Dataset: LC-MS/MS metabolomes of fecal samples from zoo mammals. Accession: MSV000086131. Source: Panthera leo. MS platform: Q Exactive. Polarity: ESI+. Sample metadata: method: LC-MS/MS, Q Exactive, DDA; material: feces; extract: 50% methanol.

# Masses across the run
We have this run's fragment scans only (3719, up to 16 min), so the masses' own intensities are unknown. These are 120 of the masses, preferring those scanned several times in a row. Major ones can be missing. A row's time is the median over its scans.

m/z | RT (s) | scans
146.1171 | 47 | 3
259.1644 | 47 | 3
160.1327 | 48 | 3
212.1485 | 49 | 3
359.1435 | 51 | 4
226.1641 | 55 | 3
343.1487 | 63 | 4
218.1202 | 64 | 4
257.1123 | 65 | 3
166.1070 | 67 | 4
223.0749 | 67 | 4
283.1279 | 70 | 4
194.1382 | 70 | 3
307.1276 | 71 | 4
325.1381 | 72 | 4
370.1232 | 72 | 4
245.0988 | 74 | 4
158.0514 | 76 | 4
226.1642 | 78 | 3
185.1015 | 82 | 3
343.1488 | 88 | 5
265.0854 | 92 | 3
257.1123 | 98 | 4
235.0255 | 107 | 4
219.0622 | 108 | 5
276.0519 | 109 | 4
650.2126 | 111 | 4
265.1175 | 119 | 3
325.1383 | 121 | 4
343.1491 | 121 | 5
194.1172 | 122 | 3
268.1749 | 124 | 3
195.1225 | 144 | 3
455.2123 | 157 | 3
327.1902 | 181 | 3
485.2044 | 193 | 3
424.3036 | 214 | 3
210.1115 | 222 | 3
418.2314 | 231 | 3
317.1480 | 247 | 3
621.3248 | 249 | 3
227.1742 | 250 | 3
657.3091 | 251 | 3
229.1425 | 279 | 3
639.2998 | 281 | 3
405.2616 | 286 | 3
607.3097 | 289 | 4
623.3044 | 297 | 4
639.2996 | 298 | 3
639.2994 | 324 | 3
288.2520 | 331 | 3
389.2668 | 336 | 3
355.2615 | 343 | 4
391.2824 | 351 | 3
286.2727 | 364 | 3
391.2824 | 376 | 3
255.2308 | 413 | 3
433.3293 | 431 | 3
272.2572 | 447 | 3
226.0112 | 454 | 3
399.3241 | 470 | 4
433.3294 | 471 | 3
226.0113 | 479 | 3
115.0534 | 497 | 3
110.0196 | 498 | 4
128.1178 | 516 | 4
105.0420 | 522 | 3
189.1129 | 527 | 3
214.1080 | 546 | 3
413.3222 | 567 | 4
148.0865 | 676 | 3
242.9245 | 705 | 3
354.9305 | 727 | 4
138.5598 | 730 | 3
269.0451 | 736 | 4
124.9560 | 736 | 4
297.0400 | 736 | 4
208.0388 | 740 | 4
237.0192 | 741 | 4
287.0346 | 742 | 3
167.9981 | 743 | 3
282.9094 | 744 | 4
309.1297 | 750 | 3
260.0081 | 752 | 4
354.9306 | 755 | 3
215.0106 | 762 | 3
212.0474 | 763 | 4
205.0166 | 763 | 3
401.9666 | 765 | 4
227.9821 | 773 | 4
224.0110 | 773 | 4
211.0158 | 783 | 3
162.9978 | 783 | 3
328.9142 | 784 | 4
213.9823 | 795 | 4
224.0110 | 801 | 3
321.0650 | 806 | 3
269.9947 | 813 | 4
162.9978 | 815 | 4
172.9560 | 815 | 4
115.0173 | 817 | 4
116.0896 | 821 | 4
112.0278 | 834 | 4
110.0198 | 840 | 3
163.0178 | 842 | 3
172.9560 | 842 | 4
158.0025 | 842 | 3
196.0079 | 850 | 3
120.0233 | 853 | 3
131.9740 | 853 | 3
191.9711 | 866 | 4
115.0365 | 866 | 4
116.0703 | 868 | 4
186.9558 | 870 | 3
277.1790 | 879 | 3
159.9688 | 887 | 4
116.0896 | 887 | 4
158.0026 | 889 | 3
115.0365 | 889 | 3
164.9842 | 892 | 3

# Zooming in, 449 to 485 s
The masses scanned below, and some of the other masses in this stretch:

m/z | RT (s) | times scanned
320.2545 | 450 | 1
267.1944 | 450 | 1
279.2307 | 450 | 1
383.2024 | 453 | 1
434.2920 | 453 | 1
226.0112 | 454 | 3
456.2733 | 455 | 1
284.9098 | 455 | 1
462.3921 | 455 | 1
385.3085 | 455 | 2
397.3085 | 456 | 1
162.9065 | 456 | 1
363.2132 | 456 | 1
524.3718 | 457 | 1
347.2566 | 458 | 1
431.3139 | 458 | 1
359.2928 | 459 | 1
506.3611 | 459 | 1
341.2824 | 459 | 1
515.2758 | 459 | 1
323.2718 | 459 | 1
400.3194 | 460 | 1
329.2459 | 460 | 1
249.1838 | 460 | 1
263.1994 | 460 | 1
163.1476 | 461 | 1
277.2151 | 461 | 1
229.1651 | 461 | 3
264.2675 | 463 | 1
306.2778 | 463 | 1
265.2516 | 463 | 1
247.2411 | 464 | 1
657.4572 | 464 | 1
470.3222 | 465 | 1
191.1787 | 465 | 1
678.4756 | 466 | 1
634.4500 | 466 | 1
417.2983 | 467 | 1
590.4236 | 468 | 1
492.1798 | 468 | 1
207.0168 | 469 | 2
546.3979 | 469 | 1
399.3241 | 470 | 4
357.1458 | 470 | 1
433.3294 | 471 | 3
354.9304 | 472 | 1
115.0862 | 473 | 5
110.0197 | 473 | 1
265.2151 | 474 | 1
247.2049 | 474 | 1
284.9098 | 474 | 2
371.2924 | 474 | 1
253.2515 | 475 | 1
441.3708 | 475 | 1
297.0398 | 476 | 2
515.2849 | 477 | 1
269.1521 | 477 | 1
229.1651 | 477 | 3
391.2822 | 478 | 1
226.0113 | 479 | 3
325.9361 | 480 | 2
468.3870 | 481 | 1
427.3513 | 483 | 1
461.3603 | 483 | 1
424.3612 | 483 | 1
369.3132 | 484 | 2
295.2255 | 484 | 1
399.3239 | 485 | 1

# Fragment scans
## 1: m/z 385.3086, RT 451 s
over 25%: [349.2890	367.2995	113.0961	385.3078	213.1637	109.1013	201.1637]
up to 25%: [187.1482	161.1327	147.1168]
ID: Ion formula C26H41O2+; adduct and structure open. (p = 0.99)

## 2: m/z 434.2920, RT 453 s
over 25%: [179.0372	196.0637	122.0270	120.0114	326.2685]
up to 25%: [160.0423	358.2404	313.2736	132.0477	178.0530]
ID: [M+H]+ of C22H43NO5S; a weak lead is CCCCCCCCCCCCCCCC(=O)NC(CSCC(O)CO)C(=O)O or something close to it. (p = 0.51) Likely class: Carboxylic acids and derivatives.

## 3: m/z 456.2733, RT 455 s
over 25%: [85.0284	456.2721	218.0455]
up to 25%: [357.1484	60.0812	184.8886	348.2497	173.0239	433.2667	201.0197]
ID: Comes out with scan 2, and the two masses fit one molecule, C22H43NO5S, as [M+H]+ there and [M+Na]+ here. Without that clue: By mass alone: 85.0284 C4H5O2+, 60.0812 C3H10N+. Commonly read as 85.0284 (the acylcarnitine marker), though other structures fit. Formula: undetermined. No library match.

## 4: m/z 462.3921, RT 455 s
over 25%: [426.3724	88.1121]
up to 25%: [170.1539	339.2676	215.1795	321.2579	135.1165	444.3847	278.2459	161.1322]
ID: Ion C29H52NO3+, likely [M+H]+ of C29H51NO3; structure open. (p = 0.94) Likely class: Steroids and steroid derivatives.

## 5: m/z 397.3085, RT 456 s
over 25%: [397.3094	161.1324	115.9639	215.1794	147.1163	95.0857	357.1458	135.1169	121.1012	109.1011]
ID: Ion formula C27H41O2+; adduct and structure open. (p = 1.00) Likely class: Steroids and steroid derivatives.

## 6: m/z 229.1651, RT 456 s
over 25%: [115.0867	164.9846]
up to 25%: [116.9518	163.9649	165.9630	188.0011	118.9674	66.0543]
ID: Ion formula C10H21N4O2+; adduct and structure open. (p = 0.99)

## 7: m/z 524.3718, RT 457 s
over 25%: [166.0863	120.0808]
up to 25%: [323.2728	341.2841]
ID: Level 2: C33H49NO4 | [M+H]+ | CC(CCC(=O)NC(Cc1ccccc1)C(=O)O)C1CCC2C3CCC4CC(O)CCC4(C)C3CCC12C

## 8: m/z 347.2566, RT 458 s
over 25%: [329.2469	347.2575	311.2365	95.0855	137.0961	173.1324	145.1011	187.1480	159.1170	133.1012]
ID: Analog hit: FA 18:2;O3 | [M+H-2H2O]+ | delta +54.0470 | +C4H6. (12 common, 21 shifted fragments) Ion formula C22H35O3+. The scaffold is a hypothesis.

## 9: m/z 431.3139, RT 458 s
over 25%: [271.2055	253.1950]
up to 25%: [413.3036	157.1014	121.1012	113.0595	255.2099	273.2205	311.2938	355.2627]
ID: Fragments: 271.2055 C19H27O+, 253.1950 C19H25+. Ion formula C27H43O4+; adduct and structure open. (p = 1.00) Likely class: Steroids and steroid derivatives.

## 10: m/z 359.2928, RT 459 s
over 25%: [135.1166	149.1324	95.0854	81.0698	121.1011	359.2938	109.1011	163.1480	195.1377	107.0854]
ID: Peaks explained: 149.1324 C11H17+, 135.1166 C10H15+, 95.0854 C7H11+. Ion formula C24H39O2+; adduct and structure open. (p = 1.00) Likely class: Steroids and steroid derivatives.

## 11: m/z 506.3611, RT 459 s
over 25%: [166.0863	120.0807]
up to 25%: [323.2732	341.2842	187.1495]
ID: Elutes with scan 7, and the two masses fit one molecule, C33H49NO4, as [M+H]+ there and [M+H-H2O]+ here. That would make the ion C33H48NO3+.

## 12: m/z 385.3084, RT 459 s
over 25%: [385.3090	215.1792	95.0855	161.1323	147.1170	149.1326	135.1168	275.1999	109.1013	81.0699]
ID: Ion formula C26H41O2+; adduct and structure open. (p = 1.00) Likely class: Steroids and steroid derivatives.

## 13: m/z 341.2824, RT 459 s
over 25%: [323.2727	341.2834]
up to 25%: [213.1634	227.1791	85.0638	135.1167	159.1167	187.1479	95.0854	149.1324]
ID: Ion formula C24H37O+; adduct and structure open. (p = 1.00)

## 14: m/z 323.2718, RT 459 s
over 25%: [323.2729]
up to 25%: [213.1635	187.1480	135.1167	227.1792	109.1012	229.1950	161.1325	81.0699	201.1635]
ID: Ion formula C24H35+; adduct and structure open. (p = 0.94)

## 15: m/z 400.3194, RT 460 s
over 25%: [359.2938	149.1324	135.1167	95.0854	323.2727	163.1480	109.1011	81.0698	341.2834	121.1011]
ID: Ion formula C26H42NO2+; adduct and structure open. (p = 0.97) Likely class: Steroids and steroid derivatives.

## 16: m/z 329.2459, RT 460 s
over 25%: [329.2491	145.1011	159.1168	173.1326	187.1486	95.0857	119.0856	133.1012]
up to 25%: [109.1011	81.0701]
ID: Ion formula C22H33O2+; adduct and structure open. (p = 1.00)

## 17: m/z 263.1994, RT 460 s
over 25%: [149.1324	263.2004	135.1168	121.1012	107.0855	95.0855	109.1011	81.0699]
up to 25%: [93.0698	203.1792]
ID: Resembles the [M+H-H2O]+ spectrum of FA 18:3;O (m/z 277.2162); the precursor differs by -CH2. (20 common, 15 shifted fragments) Ion formula C17H27O2+. The link is tentative.

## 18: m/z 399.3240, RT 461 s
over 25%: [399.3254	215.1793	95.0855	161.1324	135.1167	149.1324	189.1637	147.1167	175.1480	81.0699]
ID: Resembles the [M+H-2H2O]+ spectrum of ChenoDeoxyCholic acid (CC(CCC(=O)O)C1CCC2C3C(O)CC4CC(O)CCC4(C)C3CCC12C, m/z 357.2788); the precursor differs by +C3H6. 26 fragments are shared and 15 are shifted. Ion formula C27H43O2+.

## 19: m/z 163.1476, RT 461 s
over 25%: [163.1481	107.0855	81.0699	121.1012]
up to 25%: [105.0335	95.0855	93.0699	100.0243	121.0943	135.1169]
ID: Ion formula C12H19+; adduct and structure open. (p = 0.99)

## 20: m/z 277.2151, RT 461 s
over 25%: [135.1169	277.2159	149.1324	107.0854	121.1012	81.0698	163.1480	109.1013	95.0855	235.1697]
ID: Ion formula C18H29O2+; adduct and structure open. (p = 1.00)

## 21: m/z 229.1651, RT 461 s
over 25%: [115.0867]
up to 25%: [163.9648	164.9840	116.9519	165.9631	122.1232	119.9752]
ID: Ion formula C10H21N4O2+; adduct and structure open. (p = 0.99)

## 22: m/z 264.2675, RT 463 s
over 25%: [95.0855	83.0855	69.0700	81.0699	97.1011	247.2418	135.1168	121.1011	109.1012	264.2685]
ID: Ion formula C18H34N+; adduct and structure open. (p = 1.00)

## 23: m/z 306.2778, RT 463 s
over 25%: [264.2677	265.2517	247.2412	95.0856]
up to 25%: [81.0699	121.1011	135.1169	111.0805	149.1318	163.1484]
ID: Fragments: 265.2517 C18H33O+, 264.2677 C18H34N+. Ion formula C20H36NO+; adduct and structure open. (p = 0.96)

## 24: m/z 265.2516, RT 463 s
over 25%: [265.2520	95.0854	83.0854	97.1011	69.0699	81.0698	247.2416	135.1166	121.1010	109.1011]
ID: Ion formula C18H33O+; adduct and structure open. (p = 1.00) Likely class: Fatty Acyls.

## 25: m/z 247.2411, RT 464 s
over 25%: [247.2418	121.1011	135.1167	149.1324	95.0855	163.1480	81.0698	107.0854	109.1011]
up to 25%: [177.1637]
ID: Fragments: 149.1324 C11H17+, 135.1167 C10H15+, 121.1011 C9H13+, 95.0855 C7H11+. Ion formula C18H31+; adduct and structure open. (p = 1.00)

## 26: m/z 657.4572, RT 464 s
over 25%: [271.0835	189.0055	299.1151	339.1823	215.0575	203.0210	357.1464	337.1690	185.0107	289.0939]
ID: Formula candidates: C35H66N2O7P+, score 0.68. If right, neutral C35H65N2O7P, [M+H]+. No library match.

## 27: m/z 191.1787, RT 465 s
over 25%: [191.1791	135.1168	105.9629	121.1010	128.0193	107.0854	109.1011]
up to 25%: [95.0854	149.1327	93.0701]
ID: Ion formula C14H23+; adduct and structure open. (p = 1.00)

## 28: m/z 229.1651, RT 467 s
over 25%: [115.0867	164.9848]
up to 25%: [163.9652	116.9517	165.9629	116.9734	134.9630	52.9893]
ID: Ion formula C10H21N4O2+; adduct and structure open. (p = 0.99)

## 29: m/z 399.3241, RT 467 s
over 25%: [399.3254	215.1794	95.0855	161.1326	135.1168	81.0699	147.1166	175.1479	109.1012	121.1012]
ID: Assigned product ions: 215.1794 C16H23+, 161.1326 C12H17+, 95.0855 C7H11+. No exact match. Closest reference: ChenoDeoxyCholic acid, CC(CCC(=O)O)C1CCC2C3C(O)CC4CC(O)CCC4(C)C3CCC12C ([M+H-2H2O]+ 357.2788), shifted by +42.0470 (+C3H6). (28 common, 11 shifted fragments) That gives C27H43O2+.

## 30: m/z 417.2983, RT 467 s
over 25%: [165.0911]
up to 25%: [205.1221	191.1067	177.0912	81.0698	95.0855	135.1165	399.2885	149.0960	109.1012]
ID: Ion C26H41O4+, likely [M+H]+ of C26H40O4; structure open. (p = 0.85).
Ranked candidates for C26H40O4 [M+H]+: CC(=CCCCCC(C)C(=O)O)CCCC1(C)CCc2c(C)c(O)c(C)c(C)c2O1: 0.08; CC(=CCCC(C)CCCC1(C)CCc2c(C)c(O)c(C)c(C)c2O1)CCC(=O)O (in silico): 0.05; something else: 0.87

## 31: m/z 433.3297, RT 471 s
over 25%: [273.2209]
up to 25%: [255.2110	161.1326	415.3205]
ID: Ion formula C27H45O4+; adduct and structure open. (p = 1.00)

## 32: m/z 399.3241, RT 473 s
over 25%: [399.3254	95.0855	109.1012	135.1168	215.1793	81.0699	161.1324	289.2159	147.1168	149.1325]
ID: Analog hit: ChenoDeoxyCholic acid | CC(CCC(=O)O)C1CCC2C3C(O)CC4CC(O)CCC4(C)C3CCC12C | [M+H-2H2O]+ | delta +42.0470 | +C3H6. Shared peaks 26, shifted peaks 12. Ion formula C27H43O2+. The formula is firmer than the structure.

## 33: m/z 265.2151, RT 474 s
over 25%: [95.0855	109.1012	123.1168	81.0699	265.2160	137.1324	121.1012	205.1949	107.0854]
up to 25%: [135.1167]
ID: Peaks explained: 137.1324 C10H17+, 123.1168 C9H15+, 121.1012 C9H13+, 109.1012 C8H13+, 95.0855 C7H11+, 81.0699 C6H9+. Ion formula C17H29O2+; adduct and structure open. (p = 1.00)

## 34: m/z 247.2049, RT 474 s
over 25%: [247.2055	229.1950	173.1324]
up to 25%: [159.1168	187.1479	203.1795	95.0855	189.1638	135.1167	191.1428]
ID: Ion formula C17H27O+; adduct and structure open. (p = 1.00)

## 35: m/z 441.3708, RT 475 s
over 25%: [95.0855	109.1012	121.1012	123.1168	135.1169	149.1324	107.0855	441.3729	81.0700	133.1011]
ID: Ion C30H49O2+, likely [M+H]+ of C30H48O2; structure open. (p = 0.83).
Ranked candidates for C30H48O2 [M+H]+: allobetulone, CC1(C)CCC23CCC4(C)C(CCC5C6(C)CCC(=O)C(C)(C)C6CCC54C)C2C1OC3: 0.08; Canophyllal, CC1C(=O)CCC2C1(C)CCC1C2(C)CCC2(C)C3CC(C)(C)CCC3(C=O)CCC12C: 0.06; something else: 0.86

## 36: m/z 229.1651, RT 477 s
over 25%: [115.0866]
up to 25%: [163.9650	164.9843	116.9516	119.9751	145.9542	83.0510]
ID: Ion formula C10H21N4O2+; adduct and structure open. (p = 0.99)

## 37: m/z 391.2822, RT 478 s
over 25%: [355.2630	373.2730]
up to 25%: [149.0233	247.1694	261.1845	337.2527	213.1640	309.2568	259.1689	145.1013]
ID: Fragment formulas: 373.2730 C24H37O3+, 355.2630 C24H35O2+, 149.0233 C8H5O3+. Ion formula C24H39O4+; adduct and structure open. (p = 1.00) Likely class: Steroids and steroid derivatives.

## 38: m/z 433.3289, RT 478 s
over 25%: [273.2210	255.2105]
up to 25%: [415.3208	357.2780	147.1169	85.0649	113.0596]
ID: Ion formula C27H45O4+; adduct and structure open. (p = 1.00)

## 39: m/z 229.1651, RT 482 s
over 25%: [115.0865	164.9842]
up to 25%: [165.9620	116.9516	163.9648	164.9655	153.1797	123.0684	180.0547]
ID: Ion formula C10H21N4O2+; adduct and structure open. (p = 0.99)

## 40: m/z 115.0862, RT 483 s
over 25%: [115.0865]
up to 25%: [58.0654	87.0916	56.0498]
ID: Ion formula C5H11N2O+; adduct and structure open. May be an in-source fragment. (p = 1.00)

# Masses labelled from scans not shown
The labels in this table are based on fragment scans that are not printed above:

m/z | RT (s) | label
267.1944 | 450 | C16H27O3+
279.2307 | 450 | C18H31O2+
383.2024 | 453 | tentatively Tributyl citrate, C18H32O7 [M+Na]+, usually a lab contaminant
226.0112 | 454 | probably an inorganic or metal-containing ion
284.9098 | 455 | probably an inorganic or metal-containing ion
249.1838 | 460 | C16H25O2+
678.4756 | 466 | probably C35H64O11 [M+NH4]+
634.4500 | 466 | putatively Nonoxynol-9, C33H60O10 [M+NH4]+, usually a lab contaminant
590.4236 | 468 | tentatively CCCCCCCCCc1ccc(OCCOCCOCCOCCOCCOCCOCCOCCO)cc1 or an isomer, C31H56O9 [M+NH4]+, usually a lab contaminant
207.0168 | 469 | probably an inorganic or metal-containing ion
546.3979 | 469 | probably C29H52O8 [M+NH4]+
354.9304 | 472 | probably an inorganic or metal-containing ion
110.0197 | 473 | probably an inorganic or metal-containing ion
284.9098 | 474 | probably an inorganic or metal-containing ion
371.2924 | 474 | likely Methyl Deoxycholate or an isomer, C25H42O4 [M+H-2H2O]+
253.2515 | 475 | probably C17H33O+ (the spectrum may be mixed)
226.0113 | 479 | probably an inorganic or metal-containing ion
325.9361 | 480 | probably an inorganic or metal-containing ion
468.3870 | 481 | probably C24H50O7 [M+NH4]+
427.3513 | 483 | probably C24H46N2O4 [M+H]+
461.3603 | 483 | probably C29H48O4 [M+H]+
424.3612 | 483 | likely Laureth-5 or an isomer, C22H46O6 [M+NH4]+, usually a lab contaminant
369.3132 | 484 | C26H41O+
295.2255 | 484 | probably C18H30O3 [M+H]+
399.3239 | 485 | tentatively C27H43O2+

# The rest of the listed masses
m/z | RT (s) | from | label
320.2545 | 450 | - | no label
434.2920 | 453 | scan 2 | tentatively CCCCCCCCCCCCCCCC(=O)NC(CSCC(O)CO)C(=O)O or an isomer, C22H43NO5S [M+H]+
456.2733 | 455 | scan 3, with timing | probably [M+Na]+ of the molecule that gives 434.2920 (tentatively CCCCCCCCCCCCCCCC(=O)NC(CSCC(O)CO)C(=O)O or an isomer)
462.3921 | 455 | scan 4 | probably C29H51NO3 [M+H]+
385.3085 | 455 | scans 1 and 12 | C26H41O2+
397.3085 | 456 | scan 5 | C27H41O2+
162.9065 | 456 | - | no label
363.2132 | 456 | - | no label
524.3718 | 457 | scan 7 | putatively CC(CCC(=O)NC(Cc1ccccc1)C(=O)O)C1CCC2C3CCC4CC(O)CCC4(C)C3CCC12C, C33H49NO4 [M+H]+
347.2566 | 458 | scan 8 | C22H35O3+
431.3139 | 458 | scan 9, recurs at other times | C27H43O4+ (perhaps background, or a peak's tail)
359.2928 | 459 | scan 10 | C24H39O2+
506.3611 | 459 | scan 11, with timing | probably [M+H-H2O]+ of the molecule that gives 524.3718 (C33H49NO4)
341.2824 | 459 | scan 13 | C24H37O+
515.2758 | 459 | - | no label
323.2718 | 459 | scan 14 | C24H35+
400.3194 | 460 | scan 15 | C26H42NO2+
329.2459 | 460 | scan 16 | C22H33O2+
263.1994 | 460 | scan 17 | C17H27O2+
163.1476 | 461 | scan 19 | C12H19+
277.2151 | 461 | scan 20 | C18H29O2+
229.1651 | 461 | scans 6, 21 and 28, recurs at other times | C10H21N4O2+ (perhaps background, or a peak's tail)
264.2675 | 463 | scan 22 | C18H34N+
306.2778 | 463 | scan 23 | C20H36NO+
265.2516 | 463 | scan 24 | C18H33O+
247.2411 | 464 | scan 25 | C18H31+
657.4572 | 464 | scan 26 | no label
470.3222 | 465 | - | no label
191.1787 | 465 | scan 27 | C14H23+
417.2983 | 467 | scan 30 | probably C26H40O4 [M+H]+
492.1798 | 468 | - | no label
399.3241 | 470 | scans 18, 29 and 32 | C27H43O2+
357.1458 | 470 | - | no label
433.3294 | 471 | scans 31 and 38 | C27H45O4+
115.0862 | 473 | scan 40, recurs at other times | C5H11N2O+ (perhaps background, or a peak's tail)
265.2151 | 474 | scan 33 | C17H29O2+
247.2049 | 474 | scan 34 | C17H27O+
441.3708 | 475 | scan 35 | probably C30H48O2 [M+H]+
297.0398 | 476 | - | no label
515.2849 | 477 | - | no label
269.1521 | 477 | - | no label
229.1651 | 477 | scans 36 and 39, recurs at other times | C10H21N4O2+ (perhaps background, or a peak's tail)
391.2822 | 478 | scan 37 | C24H39O4+

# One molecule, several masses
- At 453 s, 2 masses probably come from one molecule, tentatively CCCCCCCCCCCCCCCC(=O)NC(CSCC(O)CO)C(=O)O or an isomer (C22H43NO5S): 434.2920 [M+H]+ and 456.2733 [M+Na]+.
- At 457 s, 2 masses probably come from one molecule, putatively CC(CCC(=O)NC(Cc1ccccc1)C(=O)O)C1CCC2C3CCC4CC(O)CCC4(C)C3CCC12C (C33H49NO4): 524.3718 [M+H]+ and 506.3611 [M+H-H2O]+.